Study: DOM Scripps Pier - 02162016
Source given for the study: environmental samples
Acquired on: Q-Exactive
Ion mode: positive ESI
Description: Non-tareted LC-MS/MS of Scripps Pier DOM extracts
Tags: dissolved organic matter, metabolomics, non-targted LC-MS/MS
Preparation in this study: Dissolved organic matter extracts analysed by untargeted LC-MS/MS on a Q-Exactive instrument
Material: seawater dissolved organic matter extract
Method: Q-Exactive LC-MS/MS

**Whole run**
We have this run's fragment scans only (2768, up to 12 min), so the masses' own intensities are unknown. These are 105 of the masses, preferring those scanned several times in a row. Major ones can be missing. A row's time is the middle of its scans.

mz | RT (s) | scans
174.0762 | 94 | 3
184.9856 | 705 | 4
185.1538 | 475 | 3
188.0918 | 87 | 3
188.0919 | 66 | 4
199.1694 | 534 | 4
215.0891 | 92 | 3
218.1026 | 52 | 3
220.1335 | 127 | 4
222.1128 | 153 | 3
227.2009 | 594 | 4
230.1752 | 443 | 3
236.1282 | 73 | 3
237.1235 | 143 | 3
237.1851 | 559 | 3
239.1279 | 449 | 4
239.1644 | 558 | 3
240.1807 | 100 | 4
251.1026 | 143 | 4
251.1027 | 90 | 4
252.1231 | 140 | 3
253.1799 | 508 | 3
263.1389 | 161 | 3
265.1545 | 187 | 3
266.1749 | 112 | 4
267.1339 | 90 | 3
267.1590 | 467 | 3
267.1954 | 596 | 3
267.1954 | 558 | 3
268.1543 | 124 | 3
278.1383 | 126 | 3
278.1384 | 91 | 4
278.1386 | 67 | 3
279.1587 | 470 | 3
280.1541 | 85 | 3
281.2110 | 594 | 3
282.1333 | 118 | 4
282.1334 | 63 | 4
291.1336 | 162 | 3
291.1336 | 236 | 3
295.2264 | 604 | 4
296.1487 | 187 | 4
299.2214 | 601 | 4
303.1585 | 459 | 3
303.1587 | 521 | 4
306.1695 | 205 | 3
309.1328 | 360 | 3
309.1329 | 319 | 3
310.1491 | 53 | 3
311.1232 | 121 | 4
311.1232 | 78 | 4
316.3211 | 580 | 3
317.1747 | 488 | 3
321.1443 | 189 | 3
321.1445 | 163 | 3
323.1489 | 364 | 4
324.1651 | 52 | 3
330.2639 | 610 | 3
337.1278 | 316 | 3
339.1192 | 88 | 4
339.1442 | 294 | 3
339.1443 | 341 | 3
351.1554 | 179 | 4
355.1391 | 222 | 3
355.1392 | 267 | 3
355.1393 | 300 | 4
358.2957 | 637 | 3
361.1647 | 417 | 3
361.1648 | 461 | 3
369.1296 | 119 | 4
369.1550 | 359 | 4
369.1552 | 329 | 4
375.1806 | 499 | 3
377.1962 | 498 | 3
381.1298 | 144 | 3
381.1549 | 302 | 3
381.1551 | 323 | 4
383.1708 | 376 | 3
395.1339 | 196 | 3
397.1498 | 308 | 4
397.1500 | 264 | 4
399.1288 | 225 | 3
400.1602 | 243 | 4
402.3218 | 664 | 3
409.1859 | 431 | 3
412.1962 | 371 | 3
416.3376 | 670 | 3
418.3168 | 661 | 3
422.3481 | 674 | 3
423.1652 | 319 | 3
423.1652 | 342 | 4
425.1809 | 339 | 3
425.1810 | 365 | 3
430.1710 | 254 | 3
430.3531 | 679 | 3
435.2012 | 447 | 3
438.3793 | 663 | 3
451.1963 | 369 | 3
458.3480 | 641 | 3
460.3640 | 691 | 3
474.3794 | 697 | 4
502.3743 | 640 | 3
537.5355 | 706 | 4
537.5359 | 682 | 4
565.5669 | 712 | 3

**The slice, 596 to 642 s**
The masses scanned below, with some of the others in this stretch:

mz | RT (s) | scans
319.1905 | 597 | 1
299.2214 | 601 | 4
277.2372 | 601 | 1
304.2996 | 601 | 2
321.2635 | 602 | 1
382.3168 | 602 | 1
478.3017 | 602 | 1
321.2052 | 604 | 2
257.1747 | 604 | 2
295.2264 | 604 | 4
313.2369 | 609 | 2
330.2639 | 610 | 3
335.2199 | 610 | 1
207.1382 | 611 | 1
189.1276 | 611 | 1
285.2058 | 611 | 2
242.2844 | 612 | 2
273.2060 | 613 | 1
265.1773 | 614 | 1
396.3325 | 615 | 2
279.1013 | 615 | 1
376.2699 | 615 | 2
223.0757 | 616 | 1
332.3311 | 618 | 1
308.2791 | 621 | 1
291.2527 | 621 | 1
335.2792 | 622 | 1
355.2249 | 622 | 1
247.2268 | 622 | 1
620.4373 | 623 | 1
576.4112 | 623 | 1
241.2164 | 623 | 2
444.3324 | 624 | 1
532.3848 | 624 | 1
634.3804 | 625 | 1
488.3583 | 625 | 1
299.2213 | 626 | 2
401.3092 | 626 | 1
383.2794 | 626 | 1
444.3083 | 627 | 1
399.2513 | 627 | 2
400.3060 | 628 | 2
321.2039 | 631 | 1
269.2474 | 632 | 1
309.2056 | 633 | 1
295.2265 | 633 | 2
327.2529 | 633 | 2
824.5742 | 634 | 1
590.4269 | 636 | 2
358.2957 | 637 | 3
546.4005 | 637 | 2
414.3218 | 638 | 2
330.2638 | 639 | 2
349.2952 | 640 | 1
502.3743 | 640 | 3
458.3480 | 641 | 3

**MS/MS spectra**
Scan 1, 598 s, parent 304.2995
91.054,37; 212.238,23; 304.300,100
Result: Benzododecinium, CCCCCCCCCCCC[N+](C)(C)Cc1ccccc1 or a close isomer (C21H38N, [M]+). (p = 0.97). Likely class: Benzene and substituted derivatives.
Annotated peaks:
m/z 304.300 C21H38N+ precursor
m/z 212.238 C14H30N+ (C7H8 lost)
m/z 91.054 C7H7+

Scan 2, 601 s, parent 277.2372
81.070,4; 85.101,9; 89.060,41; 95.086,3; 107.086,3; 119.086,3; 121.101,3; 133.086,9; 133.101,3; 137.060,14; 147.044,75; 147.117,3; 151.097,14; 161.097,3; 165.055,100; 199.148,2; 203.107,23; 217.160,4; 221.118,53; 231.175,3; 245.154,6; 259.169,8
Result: The ion is C15H33O4+. Some main peaks are unassigned, so the spectrum may be mixed.

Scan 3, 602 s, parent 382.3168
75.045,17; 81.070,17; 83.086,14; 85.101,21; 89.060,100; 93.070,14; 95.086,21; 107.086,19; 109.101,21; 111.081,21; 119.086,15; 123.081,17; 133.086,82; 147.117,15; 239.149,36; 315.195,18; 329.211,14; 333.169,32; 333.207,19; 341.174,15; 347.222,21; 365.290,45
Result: Mass differences fit NH3 to 365.290. By mass alone: 147.117 C11H15+, 133.086 C6H13O3+, 123.081 C8H11O+, 119.086 C9H11+, 111.081 C7H11O+, 109.101 C8H13+, 107.086 C8H11+, 95.086 C7H11+, 93.070 C7H9+, 89.060 C4H9O2+, 85.101 C6H13+, 83.086 C6H11+, 81.070 C6H9+, 75.045 C3H7O2+. No formula scored well. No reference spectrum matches.

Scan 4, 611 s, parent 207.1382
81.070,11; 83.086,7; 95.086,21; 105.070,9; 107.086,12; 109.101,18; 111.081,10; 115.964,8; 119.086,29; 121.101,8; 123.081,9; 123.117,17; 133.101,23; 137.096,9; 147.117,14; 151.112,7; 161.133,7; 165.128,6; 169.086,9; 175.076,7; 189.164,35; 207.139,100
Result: The ion is C13H19O2+. (p = 1.00).
Annotated peaks:
m/z 207.139 C13H19O2+ precursor
m/z 165.128 C11H17O+ (C2H2O lost)
m/z 161.133 C12H17+ (CH2O2 lost)
m/z 151.112 C10H15O+ (C3H4O lost)
m/z 147.117 C11H15+ (C2H4O2 lost)
m/z 137.096 C9H13O+ (C4H6O lost)
m/z 133.101 C10H13+ (C3H6O2 lost)
m/z 123.117 C9H15+ (C4H4O2 lost)
m/z 123.081 C8H11O+ (C5H8O lost)
m/z 121.101 C9H13+ (C4H6O2 lost)
m/z 119.086 C9H11+ (C4H8O2 lost)
m/z 111.081 C7H11O+ (C6H8O lost)
m/z 109.101 C8H13+ (C5H6O2 lost)
m/z 107.086 C8H11+ (C5H8O2 lost)
m/z 105.070 C8H9+ (C5H10O2 lost)
m/z 95.086 C7H11+ (C6H8O2 lost)
m/z 83.086 C6H11+ (C7H8O2 lost)
m/z 81.070 C6H9+ (C7H10O2 lost)

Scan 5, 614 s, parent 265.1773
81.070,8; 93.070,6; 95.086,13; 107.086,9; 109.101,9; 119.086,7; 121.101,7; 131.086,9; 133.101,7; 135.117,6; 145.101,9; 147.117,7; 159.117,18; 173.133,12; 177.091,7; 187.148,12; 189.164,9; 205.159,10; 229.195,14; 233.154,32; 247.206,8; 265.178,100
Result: Ion C14H26NaO3+, likely [M+Na]+ of C14H26O3; structure open. Another ion of the same compound would help confirm this. (p = 0.92).
Annotated peaks:
m/z 265.178 C14H26NaO3+ precursor
m/z 205.159 C14H21O+
m/z 189.164 C14H21+
m/z 187.148 C14H19+
m/z 173.133 C13H17+
m/z 159.117 C12H15+
m/z 147.117 C11H15+
m/z 145.101 C11H13+
m/z 135.117 C10H15+
m/z 133.101 C10H13+
m/z 131.086 C10H11+
m/z 121.101 C9H13+
m/z 119.086 C9H11+
m/z 109.101 C8H13+ (C6H13NaO3 lost)
m/z 107.086 C8H11+
m/z 95.086 C7H11+ (C7H15NaO3 lost)
m/z 93.070 C7H9+
m/z 81.070 C6H9+ (C8H17NaO3 lost)

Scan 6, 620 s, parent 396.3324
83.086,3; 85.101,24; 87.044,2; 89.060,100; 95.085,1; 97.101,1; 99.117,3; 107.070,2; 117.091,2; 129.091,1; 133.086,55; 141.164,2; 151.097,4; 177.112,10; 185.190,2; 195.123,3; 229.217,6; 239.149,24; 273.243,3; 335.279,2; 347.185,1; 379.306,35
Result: [M+NH4]+ of C20H42O6; a weak lead is 2-[2-[2-[2-(2-decoxyethoxy)ethoxy]ethoxy]ethoxy]ethanol, CCCCCCCCCCOCCOCCOCCOCCOCCO or something close to it. (p = 0.51). Likely class: Organooxygen compounds.
Annotated peaks:
m/z 379.306 C20H43O6+ (NH3 lost)
m/z 239.149 C10H23O6+ (C10H23N lost)
m/z 177.112 C8H17O4+
m/z 151.097 C6H15O4+
m/z 133.086 C6H13O3+
m/z 89.060 C4H9O2+
m/z 85.101 C6H13+

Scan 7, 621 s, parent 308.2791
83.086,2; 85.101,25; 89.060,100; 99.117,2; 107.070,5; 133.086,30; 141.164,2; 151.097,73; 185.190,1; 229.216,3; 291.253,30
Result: [M+NH4]+ of C16H34O4; a weak lead is 2-[2-(2-decoxyethoxy)ethoxy]ethanol, CCCCCCCCCCOCCOCCOCCO or something close to it. (p = 0.56). Likely class: Organooxygen compounds.
Annotated peaks:
m/z 291.253 C16H35O4+ (NH3 lost)
m/z 151.097 C6H15O4+ (C10H23N lost)
m/z 107.070 C4H11O3+
m/z 85.101 C6H13+

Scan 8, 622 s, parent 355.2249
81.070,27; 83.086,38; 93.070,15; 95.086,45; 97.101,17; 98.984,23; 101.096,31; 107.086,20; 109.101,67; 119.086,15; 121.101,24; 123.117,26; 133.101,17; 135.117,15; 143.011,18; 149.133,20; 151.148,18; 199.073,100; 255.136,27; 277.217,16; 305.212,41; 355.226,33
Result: Ion C16H36O6P+, likely [M+H]+ of C16H35O6P; structure open. A better scan would help confirm this. (p = 0.72).
Annotated peaks:
m/z 355.226 C16H36O6P+ precursor
m/z 255.136 C10H24O5P+ (C6H12O lost)
m/z 199.073 C6H16O5P+ (C10H20O lost)
m/z 151.148 C11H19+
m/z 149.133 C11H17+
m/z 143.011 C2H8O5P+
m/z 135.117 C10H15+
m/z 133.101 C10H13+
m/z 123.117 C9H15+
m/z 121.101 C9H13+
m/z 119.086 C9H11+
m/z 109.101 C8H13+
m/z 107.086 C8H11+
m/z 101.096 C6H13O+
m/z 98.984 H4O4P+
m/z 97.101 C7H13+
m/z 95.086 C7H11+
m/z 93.070 C7H9+
m/z 83.086 C6H11+
m/z 81.070 C6H9+
Possible structures for C16H35O6P [M+H]+ (probability):
CCCCOCCOP(=O)(OCCCC)OCCOCCCC (in silico) (0.15)
other (0.85)

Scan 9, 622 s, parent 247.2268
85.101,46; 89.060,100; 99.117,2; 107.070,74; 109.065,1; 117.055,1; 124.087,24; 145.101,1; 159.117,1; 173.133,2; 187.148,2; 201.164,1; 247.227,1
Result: [M+H]+ of C14H30O3; a weak lead is 2-(2-decoxyethoxy)ethanol, CCCCCCCCCCOCCOCCO or something close to it. (p = 0.61). Likely class: Organooxygen compounds.
Annotated peaks:
m/z 247.227 C14H31O3+ precursor
m/z 107.070 C4H11O3+ (C10H20 lost)
m/z 85.101 C6H13+ (C8H18O3 lost)

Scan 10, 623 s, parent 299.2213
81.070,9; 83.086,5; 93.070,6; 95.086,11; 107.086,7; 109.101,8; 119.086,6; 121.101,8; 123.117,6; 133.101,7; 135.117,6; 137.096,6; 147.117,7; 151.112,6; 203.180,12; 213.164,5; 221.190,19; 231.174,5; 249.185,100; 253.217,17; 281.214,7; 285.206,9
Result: Tentatively the lipid FA 16:2;O2 methyl ester (C17H30O4, [M+H]+). (p = 0.55).
Annotated peaks:
m/z 285.206 C16H29O4+ (CH2 lost)
m/z 253.217 C16H29O2+ (CH2O2 lost)
m/z 249.185 C16H25O2+
m/z 231.174 C16H23O+
m/z 221.190 C15H25O+ (C2H6O3 lost)
m/z 213.164 C16H21+
m/z 203.180 C15H23+
m/z 151.112 C10H15O+ (C7H16O3 lost)
m/z 147.117 C11H15+
m/z 137.096 C9H13O+ (C8H18O3 lost)
m/z 135.117 C10H15+ (C7H16O4 lost)
m/z 133.101 C10H13+
m/z 123.117 C9H15+ (C8H16O4 lost)
m/z 121.101 C9H13+ (C8H18O4 lost)
m/z 119.086 C9H11+
m/z 109.101 C8H13+ (C9H18O4 lost)
m/z 107.086 C8H11+ (C9H20O4 lost)
m/z 95.086 C7H11+
m/z 93.070 C7H9+
m/z 83.086 C6H11+
m/z 81.070 C6H9+

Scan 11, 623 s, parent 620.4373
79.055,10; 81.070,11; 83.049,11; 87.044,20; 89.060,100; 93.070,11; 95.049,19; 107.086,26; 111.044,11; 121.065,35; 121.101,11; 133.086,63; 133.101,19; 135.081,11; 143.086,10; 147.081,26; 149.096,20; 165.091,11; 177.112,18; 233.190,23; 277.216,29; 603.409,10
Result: [M+NH4]+ of C32H58O10; a weak lead is CCCCCCCCc1ccc(OCCOCCOCCOCCOCCOCCOCCOCCOCCO)cc1 or something close to it. (p = 0.51).
Annotated peaks:
m/z 603.409 C32H59O10+ (NH3 lost)
m/z 277.216 C18H29O2+
m/z 233.190 C16H25O+
m/z 177.112 C8H17O4+
m/z 165.091 C10H13O2+
m/z 149.096 C10H13O+
m/z 147.081 C10H11O+
m/z 143.086 C11H11+
m/z 135.081 C9H11O+
m/z 133.101 C10H13+
m/z 133.086 C6H13O3+
m/z 121.101 C9H13+
m/z 121.065 C8H9O+
m/z 111.044 C6H7O2+
m/z 107.086 C8H11+
m/z 95.049 C6H7O+
m/z 93.070 C7H9+
m/z 89.060 C4H9O2+
m/z 87.044 C4H7O2+
m/z 83.049 C5H7O+
m/z 81.070 C6H9+
m/z 79.055 C6H7+
Possible structures for C32H58O10 [M+NH4]+ (probability):
CCCCCCCCc1ccc(OCCOCCOCCOCCOCCOCCOCCOCCOCCO)cc1 (0.17)
Igepal CA, CC(C)(C)CC(C)(C)c1ccc(OCCOCCOCCOCCOCCOCCOCCOCCOCCO)cc1 (0.17)
other (0.66)

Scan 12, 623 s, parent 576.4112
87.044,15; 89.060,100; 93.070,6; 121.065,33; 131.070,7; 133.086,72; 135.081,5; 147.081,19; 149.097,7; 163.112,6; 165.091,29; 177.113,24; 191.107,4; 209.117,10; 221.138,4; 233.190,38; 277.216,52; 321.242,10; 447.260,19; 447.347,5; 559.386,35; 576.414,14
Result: [M+NH4]+ of C30H54O9; best candidate, uncertain: Anapoe-X-114, CC(C)(C)CC(C)(C)c1ccc(OCCOCCOCCOCCOCCOCCOCCOCCO)cc1. (p = 0.53).
Annotated peaks:
m/z 576.414 C30H58NO9+ precursor
m/z 559.386 C30H55O9+ (NH3 lost)
m/z 447.347 C28H47O4+
m/z 447.260 C22H39O9+ (C8H19N lost)
m/z 277.216 C18H29O2+
m/z 233.190 C16H25O+
m/z 209.117 C12H17O3+
m/z 191.107 C12H15O2+
m/z 177.113 C8H17O4+
m/z 165.091 C10H13O2+
m/z 163.112 C11H15O+
m/z 149.097 C10H13O+
m/z 147.081 C10H11O+
m/z 135.081 C9H11O+
m/z 133.086 C6H13O3+
m/z 131.070 C6H11O3+
m/z 121.065 C8H9O+
m/z 93.070 C7H9+
m/z 89.060 C4H9O2+
m/z 87.044 C4H7O2+
Possible structures for C30H54O9 [M+NH4]+ (probability):
Anapoe-X-114, CC(C)(C)CC(C)(C)c1ccc(OCCOCCOCCOCCOCCOCCOCCOCCO)cc1 (0.53)
CCCCCCCCc1ccc(OCCOCCOCCOCCOCCOCCOCCOCCO)cc1 (0.11)
other (0.36)

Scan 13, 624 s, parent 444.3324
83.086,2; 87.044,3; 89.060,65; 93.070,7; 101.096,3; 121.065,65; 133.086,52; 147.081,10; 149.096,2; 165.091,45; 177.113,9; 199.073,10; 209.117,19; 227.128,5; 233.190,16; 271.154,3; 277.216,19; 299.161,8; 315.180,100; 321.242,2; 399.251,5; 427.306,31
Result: [M+NH4]+ of C24H42O6, probably CC(C)(C)CC(C)(C)c1ccc(OCCOCCOCCOCCOCCO)cc1. (p = 0.76). Likely class: Benzene and substituted derivatives.
Annotated peaks:
m/z 427.306 C24H43O6+ (NH3 lost)
m/z 315.180 C16H27O6+ from *c1ccc(OCCOCCOCCOCCOCCO)cc1
m/z 233.190 C16H25O+ from *CCOc1ccc(C(C)(C)CC(C)(C)C)cc1
m/z 227.128 C12H19O4+
m/z 209.117 C12H17O3+
m/z 165.091 C10H13O2+
m/z 147.081 C10H11O+
m/z 121.065 C8H9O+
m/z 93.070 C7H9+
Possible structures for C24H42O6 [M+NH4]+ (probability):
CC(C)(C)CC(C)(C)c1ccc(OCCOCCOCCOCCOCCO)cc1 (0.76)
other (0.24)

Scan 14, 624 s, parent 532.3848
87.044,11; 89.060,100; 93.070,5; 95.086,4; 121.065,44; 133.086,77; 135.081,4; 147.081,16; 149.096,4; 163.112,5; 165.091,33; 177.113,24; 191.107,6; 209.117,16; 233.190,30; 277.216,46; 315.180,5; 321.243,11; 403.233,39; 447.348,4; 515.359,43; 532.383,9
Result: [M+NH4]+ of C28H50O8, probably CC(C)(C)CC(C)(C)c1ccc(OCCOCCOCCOCCOCCOCCOCCO)cc1. (p = 0.78). Likely class: Benzene and substituted derivatives.
Annotated peaks:
m/z 532.383 C28H54NO8+ precursor
m/z 515.359 C28H51O8+ (NH3 lost)
m/z 403.233 C20H35O8+ from *c1ccc(OCCOCCOCCOCCOCCOCCOCCO)cc1
m/z 315.180 C16H27O6+
m/z 277.216 C18H29O2+ from *CCOCCOc1ccc(C(C)(C)CC(C)(C)C)cc1
m/z 233.190 C16H25O+ from *CCOc1ccc(C(C)(C)CC(C)(C)C)cc1
m/z 209.117 C12H17O3+
m/z 191.107 C12H15O2+
m/z 165.091 C10H13O2+
m/z 163.112 C11H15O+
m/z 149.096 C10H13O+
m/z 147.081 C10H11O+
m/z 135.081 C9H11O+
m/z 121.065 C8H9O+
m/z 95.086 C7H11+
m/z 93.070 C7H9+
m/z 87.044 C4H7O2+
Possible structures for C28H50O8 [M+NH4]+ (probability):
CC(C)(C)CC(C)(C)c1ccc(OCCOCCOCCOCCOCCOCCOCCO)cc1 (0.78)
other (0.22)

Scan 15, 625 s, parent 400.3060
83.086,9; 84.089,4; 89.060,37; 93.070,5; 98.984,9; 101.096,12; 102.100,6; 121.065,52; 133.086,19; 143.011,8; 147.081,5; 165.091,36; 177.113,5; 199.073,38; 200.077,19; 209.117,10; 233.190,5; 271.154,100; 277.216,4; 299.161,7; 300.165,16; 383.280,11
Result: [M+NH4]+ of C22H38O5; a weak lead is Triton X-45(n=4), CC(C)(C)CC(C)(C)c1ccc(OCCOCCOCCOCCO)cc1 or something close to it. (p = 0.51).
Annotated peaks:
m/z 383.280 C22H39O5+ (NH3 lost)
m/z 271.154 C14H23O5+ (C8H19N lost)
m/z 209.117 C12H17O3+
m/z 165.091 C10H13O2+
m/z 147.081 C10H11O+
m/z 121.065 C8H9O+
m/z 101.096 C6H13O+
m/z 93.070 C7H9+
m/z 83.086 C6H11+
Possible structures for C22H38O5 [M+NH4]+ (probability):
Triton X-45(n=4), CC(C)(C)CC(C)(C)c1ccc(OCCOCCOCCOCCO)cc1 (0.35)
other (0.65)

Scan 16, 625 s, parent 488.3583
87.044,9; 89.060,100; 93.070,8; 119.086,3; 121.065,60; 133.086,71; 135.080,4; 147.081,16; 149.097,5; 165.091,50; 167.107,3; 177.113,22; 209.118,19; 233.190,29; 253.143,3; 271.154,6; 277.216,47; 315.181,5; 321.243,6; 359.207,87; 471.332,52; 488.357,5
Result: [M+NH4]+ of C26H46O7, probably CC(C)(C)CC(C)(C)c1ccc(OCCOCCOCCOCCOCCOCCO)cc1. (p = 0.78). Likely class: Benzene and substituted derivatives.
Annotated peaks:
m/z 488.357 C26H50NO7+ precursor
m/z 471.332 C26H47O7+ (NH3 lost)
m/z 359.207 C18H31O7+ from *c1ccc(OCCOCCOCCOCCOCCOCCO)cc1
m/z 315.181 C16H27O6+ (C10H23NO lost)
m/z 271.154 C14H23O5+
m/z 233.190 C16H25O+ from *CCOc1ccc(C(C)(C)CC(C)(C)C)cc1
m/z 209.118 C12H17O3+
m/z 165.091 C10H13O2+
m/z 149.097 C10H13O+
m/z 147.081 C10H11O+
m/z 121.065 C8H9O+
m/z 93.070 C7H9+
m/z 87.044 C4H7O2+
Possible structures for C26H46O7 [M+NH4]+ (probability):
CC(C)(C)CC(C)(C)c1ccc(OCCOCCOCCOCCOCCOCCO)cc1 (0.78)
other (0.22)

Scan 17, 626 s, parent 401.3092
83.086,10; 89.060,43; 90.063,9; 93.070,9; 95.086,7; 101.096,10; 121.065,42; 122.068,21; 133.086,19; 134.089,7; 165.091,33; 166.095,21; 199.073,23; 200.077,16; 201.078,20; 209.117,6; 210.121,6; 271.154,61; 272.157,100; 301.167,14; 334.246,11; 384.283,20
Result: Best ion formula, uncertain: C22H42NO5+. What was isolated is the M+1 isotope of that ion.

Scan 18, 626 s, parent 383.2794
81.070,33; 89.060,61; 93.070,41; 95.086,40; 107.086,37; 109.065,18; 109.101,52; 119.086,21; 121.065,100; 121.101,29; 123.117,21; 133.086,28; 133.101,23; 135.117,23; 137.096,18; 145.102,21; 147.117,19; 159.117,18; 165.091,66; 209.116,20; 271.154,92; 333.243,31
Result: Elutes with scan 15, and the two masses fit one molecule, C22H38O5, as [M+NH4]+ there and [M+H]+ here. [M+H]+ of C22H38O5; a weak lead is Triton X-45(n=4), CC(C)(C)CC(C)(C)c1ccc(OCCOCCOCCOCCO)cc1 or something close to it. (p = 0.51).
Annotated peaks:
m/z 333.243 C21H33O3+
m/z 271.154 C14H23O5+ (C8H16 lost)
m/z 165.091 C10H13O2+
m/z 159.117 C12H15+
m/z 147.117 C11H15+
m/z 145.102 C11H13+
m/z 137.096 C9H13O+
m/z 135.117 C10H15+
m/z 133.101 C10H13+
m/z 123.117 C9H15+
m/z 121.101 C9H13+
m/z 121.065 C8H9O+
m/z 119.086 C9H11+
m/z 109.101 C8H13+
m/z 109.065 C7H9O+
m/z 107.086 C8H11+
m/z 95.086 C7H11+
m/z 93.070 C7H9+
m/z 81.070 C6H9+
Possible structures for C22H38O5 [M+H]+ (probability):
Triton X-45(n=4), CC(C)(C)CC(C)(C)c1ccc(OCCOCCOCCOCCO)cc1 (0.29)
other (0.71)

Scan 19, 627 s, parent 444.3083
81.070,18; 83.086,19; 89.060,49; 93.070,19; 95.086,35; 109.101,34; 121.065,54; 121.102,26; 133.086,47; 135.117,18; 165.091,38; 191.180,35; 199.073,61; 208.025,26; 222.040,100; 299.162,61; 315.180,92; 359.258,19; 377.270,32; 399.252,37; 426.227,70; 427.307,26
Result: Best ion formula, uncertain: C20H47NO7P+. A better scan would help confirm this. (p = 0.82).
Annotated peaks:
m/z 399.252 C18H40O7P+ (C2H7N lost)
m/z 299.162 C12H28O6P+ (C8H19NO lost)
m/z 199.073 C6H16O5P+
m/z 191.180 C14H23+
m/z 165.091 C10H13O2+
m/z 135.117 C10H15+
m/z 133.086 C6H13O3+
m/z 121.102 C9H13+
m/z 121.065 C8H9O+
m/z 109.101 C8H13+
m/z 95.086 C7H11+
m/z 93.070 C7H9+
m/z 89.060 C4H9O2+
m/z 83.086 C6H11+
m/z 81.070 C6H9+

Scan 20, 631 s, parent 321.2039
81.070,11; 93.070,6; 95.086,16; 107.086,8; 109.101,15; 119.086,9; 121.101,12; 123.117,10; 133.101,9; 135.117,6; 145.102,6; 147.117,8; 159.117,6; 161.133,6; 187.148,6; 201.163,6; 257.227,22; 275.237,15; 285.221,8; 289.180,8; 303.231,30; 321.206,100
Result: Elutes with scan 10, and the two masses fit one molecule, C17H30O4, as [M+H]+ there and [M+Na]+ here. Going by this scan only: By mass alone: 135.117 C10H15+, 123.117 C9H15+, 121.101 C9H13+, 119.086 C9H11+, 109.101 C8H13+, 107.086 C8H11+, 95.086 C7H11+, 93.070 C7H9+, 81.070 C6H9+. No formula scored well. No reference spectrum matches.

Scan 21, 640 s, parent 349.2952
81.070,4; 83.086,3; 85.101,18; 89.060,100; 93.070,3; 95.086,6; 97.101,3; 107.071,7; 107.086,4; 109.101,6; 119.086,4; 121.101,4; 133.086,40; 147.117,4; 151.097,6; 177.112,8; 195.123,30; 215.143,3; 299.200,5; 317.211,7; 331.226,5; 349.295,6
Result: [M+H]+ of C19H40O5; a weak lead is 2-[2-[2-(2-undecoxyethoxy)ethoxy]ethoxy]ethanol, CCCCCCCCCCCOCCOCCOCCOCCO or something close to it. (p = 0.54). Likely class: Organooxygen compounds.
Annotated peaks:
m/z 349.295 C19H41O5+ precursor
m/z 195.123 C8H19O5+ (C11H22 lost)
m/z 151.097 C6H15O4+ (C13H26O lost)
m/z 121.101 C9H13+
m/z 109.101 C8H13+
m/z 107.071 C4H11O3+
m/z 95.086 C7H11+
m/z 85.101 C6H13+
m/z 81.070 C6H9+

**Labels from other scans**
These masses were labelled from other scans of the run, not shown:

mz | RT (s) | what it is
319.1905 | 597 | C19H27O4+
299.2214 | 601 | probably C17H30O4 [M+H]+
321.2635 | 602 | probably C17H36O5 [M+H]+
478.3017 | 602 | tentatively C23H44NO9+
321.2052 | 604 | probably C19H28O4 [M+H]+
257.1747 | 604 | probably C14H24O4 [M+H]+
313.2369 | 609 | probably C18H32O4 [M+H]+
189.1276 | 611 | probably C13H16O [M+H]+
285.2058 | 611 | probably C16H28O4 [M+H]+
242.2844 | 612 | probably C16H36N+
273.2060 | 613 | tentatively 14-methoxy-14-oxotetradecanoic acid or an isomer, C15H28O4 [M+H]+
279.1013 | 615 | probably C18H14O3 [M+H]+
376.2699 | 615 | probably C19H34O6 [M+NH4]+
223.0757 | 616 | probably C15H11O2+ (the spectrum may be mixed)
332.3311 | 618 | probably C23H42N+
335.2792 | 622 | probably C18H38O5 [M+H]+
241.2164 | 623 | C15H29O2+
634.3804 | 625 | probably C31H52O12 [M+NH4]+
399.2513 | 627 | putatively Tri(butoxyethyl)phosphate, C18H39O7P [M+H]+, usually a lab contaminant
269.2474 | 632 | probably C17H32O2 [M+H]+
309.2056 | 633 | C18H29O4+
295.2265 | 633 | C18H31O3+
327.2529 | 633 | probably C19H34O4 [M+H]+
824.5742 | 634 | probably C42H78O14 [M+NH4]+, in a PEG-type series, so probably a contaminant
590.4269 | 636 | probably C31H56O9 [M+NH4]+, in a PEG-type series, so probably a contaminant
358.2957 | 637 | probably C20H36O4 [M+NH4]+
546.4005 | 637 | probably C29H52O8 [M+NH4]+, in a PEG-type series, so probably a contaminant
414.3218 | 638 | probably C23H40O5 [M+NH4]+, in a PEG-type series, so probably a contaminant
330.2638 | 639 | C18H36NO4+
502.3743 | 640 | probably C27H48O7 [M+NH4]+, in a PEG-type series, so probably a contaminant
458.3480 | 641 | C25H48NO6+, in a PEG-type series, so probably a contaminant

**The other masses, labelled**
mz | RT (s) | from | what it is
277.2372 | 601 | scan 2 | probably C15H33O4+ (the spectrum may be mixed)
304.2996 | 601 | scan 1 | Benzododecinium or an isomer, C21H38N [M]+, usually a lab contaminant
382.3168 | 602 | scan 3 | unlabelled
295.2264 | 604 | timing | probably [M+H-H2O]+ of the molecule that gives 313.2369 (C18H32O4)
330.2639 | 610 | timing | probably [M+NH4]+ of the molecule that gives 313.2369 (C18H32O4)
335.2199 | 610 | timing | probably [M+Na]+ of the molecule that gives 313.2369 (C18H32O4)
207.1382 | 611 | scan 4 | C13H19O2+
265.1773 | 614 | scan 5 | probably C14H26O3 [M+Na]+
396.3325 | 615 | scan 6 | tentatively 2-[2-[2-[2-(2-decoxyethoxy)ethoxy]ethoxy]ethoxy]ethanol or an isomer, C20H42O6 [M+NH4]+, usually a lab contaminant
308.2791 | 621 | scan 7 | tentatively 2-[2-(2-decoxyethoxy)ethoxy]ethanol or an isomer, C16H34O4 [M+NH4]+, usually a lab contaminant
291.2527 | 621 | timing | probably [M+H]+ of the molecule that gives 308.2791 (tentatively 2-[2-(2-decoxyethoxy)ethoxy]ethanol or an isomer), usually a lab contaminant
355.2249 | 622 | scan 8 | probably C16H35O6P [M+H]+
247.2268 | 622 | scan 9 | tentatively 2-(2-decoxyethoxy)ethanol or an isomer, C14H30O3 [M+H]+, usually a lab contaminant
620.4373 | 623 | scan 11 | tentatively CCCCCCCCc1ccc(OCCOCCOCCOCCOCCOCCOCCOCCOCCO)cc1 or an isomer, C32H58O10 [M+NH4]+, usually a lab contaminant
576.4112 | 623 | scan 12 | tentatively Anapoe-X-114, C30H54O9 [M+NH4]+, usually a lab contaminant
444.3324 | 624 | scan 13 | likely CC(C)(C)CC(C)(C)c1ccc(OCCOCCOCCOCCOCCO)cc1, C24H42O6 [M+NH4]+, usually a lab contaminant
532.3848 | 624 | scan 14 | likely CC(C)(C)CC(C)(C)c1ccc(OCCOCCOCCOCCOCCOCCOCCO)cc1, C28H50O8 [M+NH4]+, usually a lab contaminant
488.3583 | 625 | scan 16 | likely CC(C)(C)CC(C)(C)c1ccc(OCCOCCOCCOCCOCCOCCO)cc1, C26H46O7 [M+NH4]+, usually a lab contaminant
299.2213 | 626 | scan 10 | tentatively FA 16:2;O2 methyl ester, C17H30O4 [M+H]+
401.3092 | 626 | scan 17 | perhaps an isotope peak of C22H42NO5+
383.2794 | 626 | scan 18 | tentatively Triton X-45(n=4) or an isomer, C22H38O5 [M+H]+, usually a lab contaminant
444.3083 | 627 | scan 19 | tentatively C20H47NO7P+
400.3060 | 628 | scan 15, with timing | probably [M+NH4]+ of the molecule that gives 383.2794 (tentatively Triton X-45(n=4) or an isomer), usually a lab contaminant
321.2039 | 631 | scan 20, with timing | probably [M+Na]+ of the molecule that gives 299.2213 (tentatively FA 16:2;O2 methyl ester)
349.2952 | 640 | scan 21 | tentatively 2-[2-[2-(2-undecoxyethoxy)ethoxy]ethoxy]ethanol or an isomer, C19H40O5 [M+H]+, usually a lab contaminant

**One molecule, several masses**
- At 609 s, 4 masses probably come from one molecule, C18H32O4: 313.2369 [M+H]+, 335.2199 [M+Na]+, 330.2639 [M+NH4]+ and 295.2264 [M+H-H2O]+.
- At 621 s, 2 masses probably come from one molecule, tentatively 2-[2-(2-decoxyethoxy)ethoxy]ethanol or an isomer (C16H34O4), usually a lab contaminant: 308.2791 [M+NH4]+ and 291.2527 [M+H]+.
- At 626 s, 2 masses probably come from one molecule, tentatively FA 16:2;O2 methyl ester (C17H30O4): 299.2213 [M+H]+ and 321.2039 [M+Na]+.
- At 626 s, 2 masses probably come from one molecule, tentatively Triton X-45(n=4) or an isomer (C22H38O5), usually a lab contaminant: 383.2794 [M+H]+ and 400.3060 [M+NH4]+.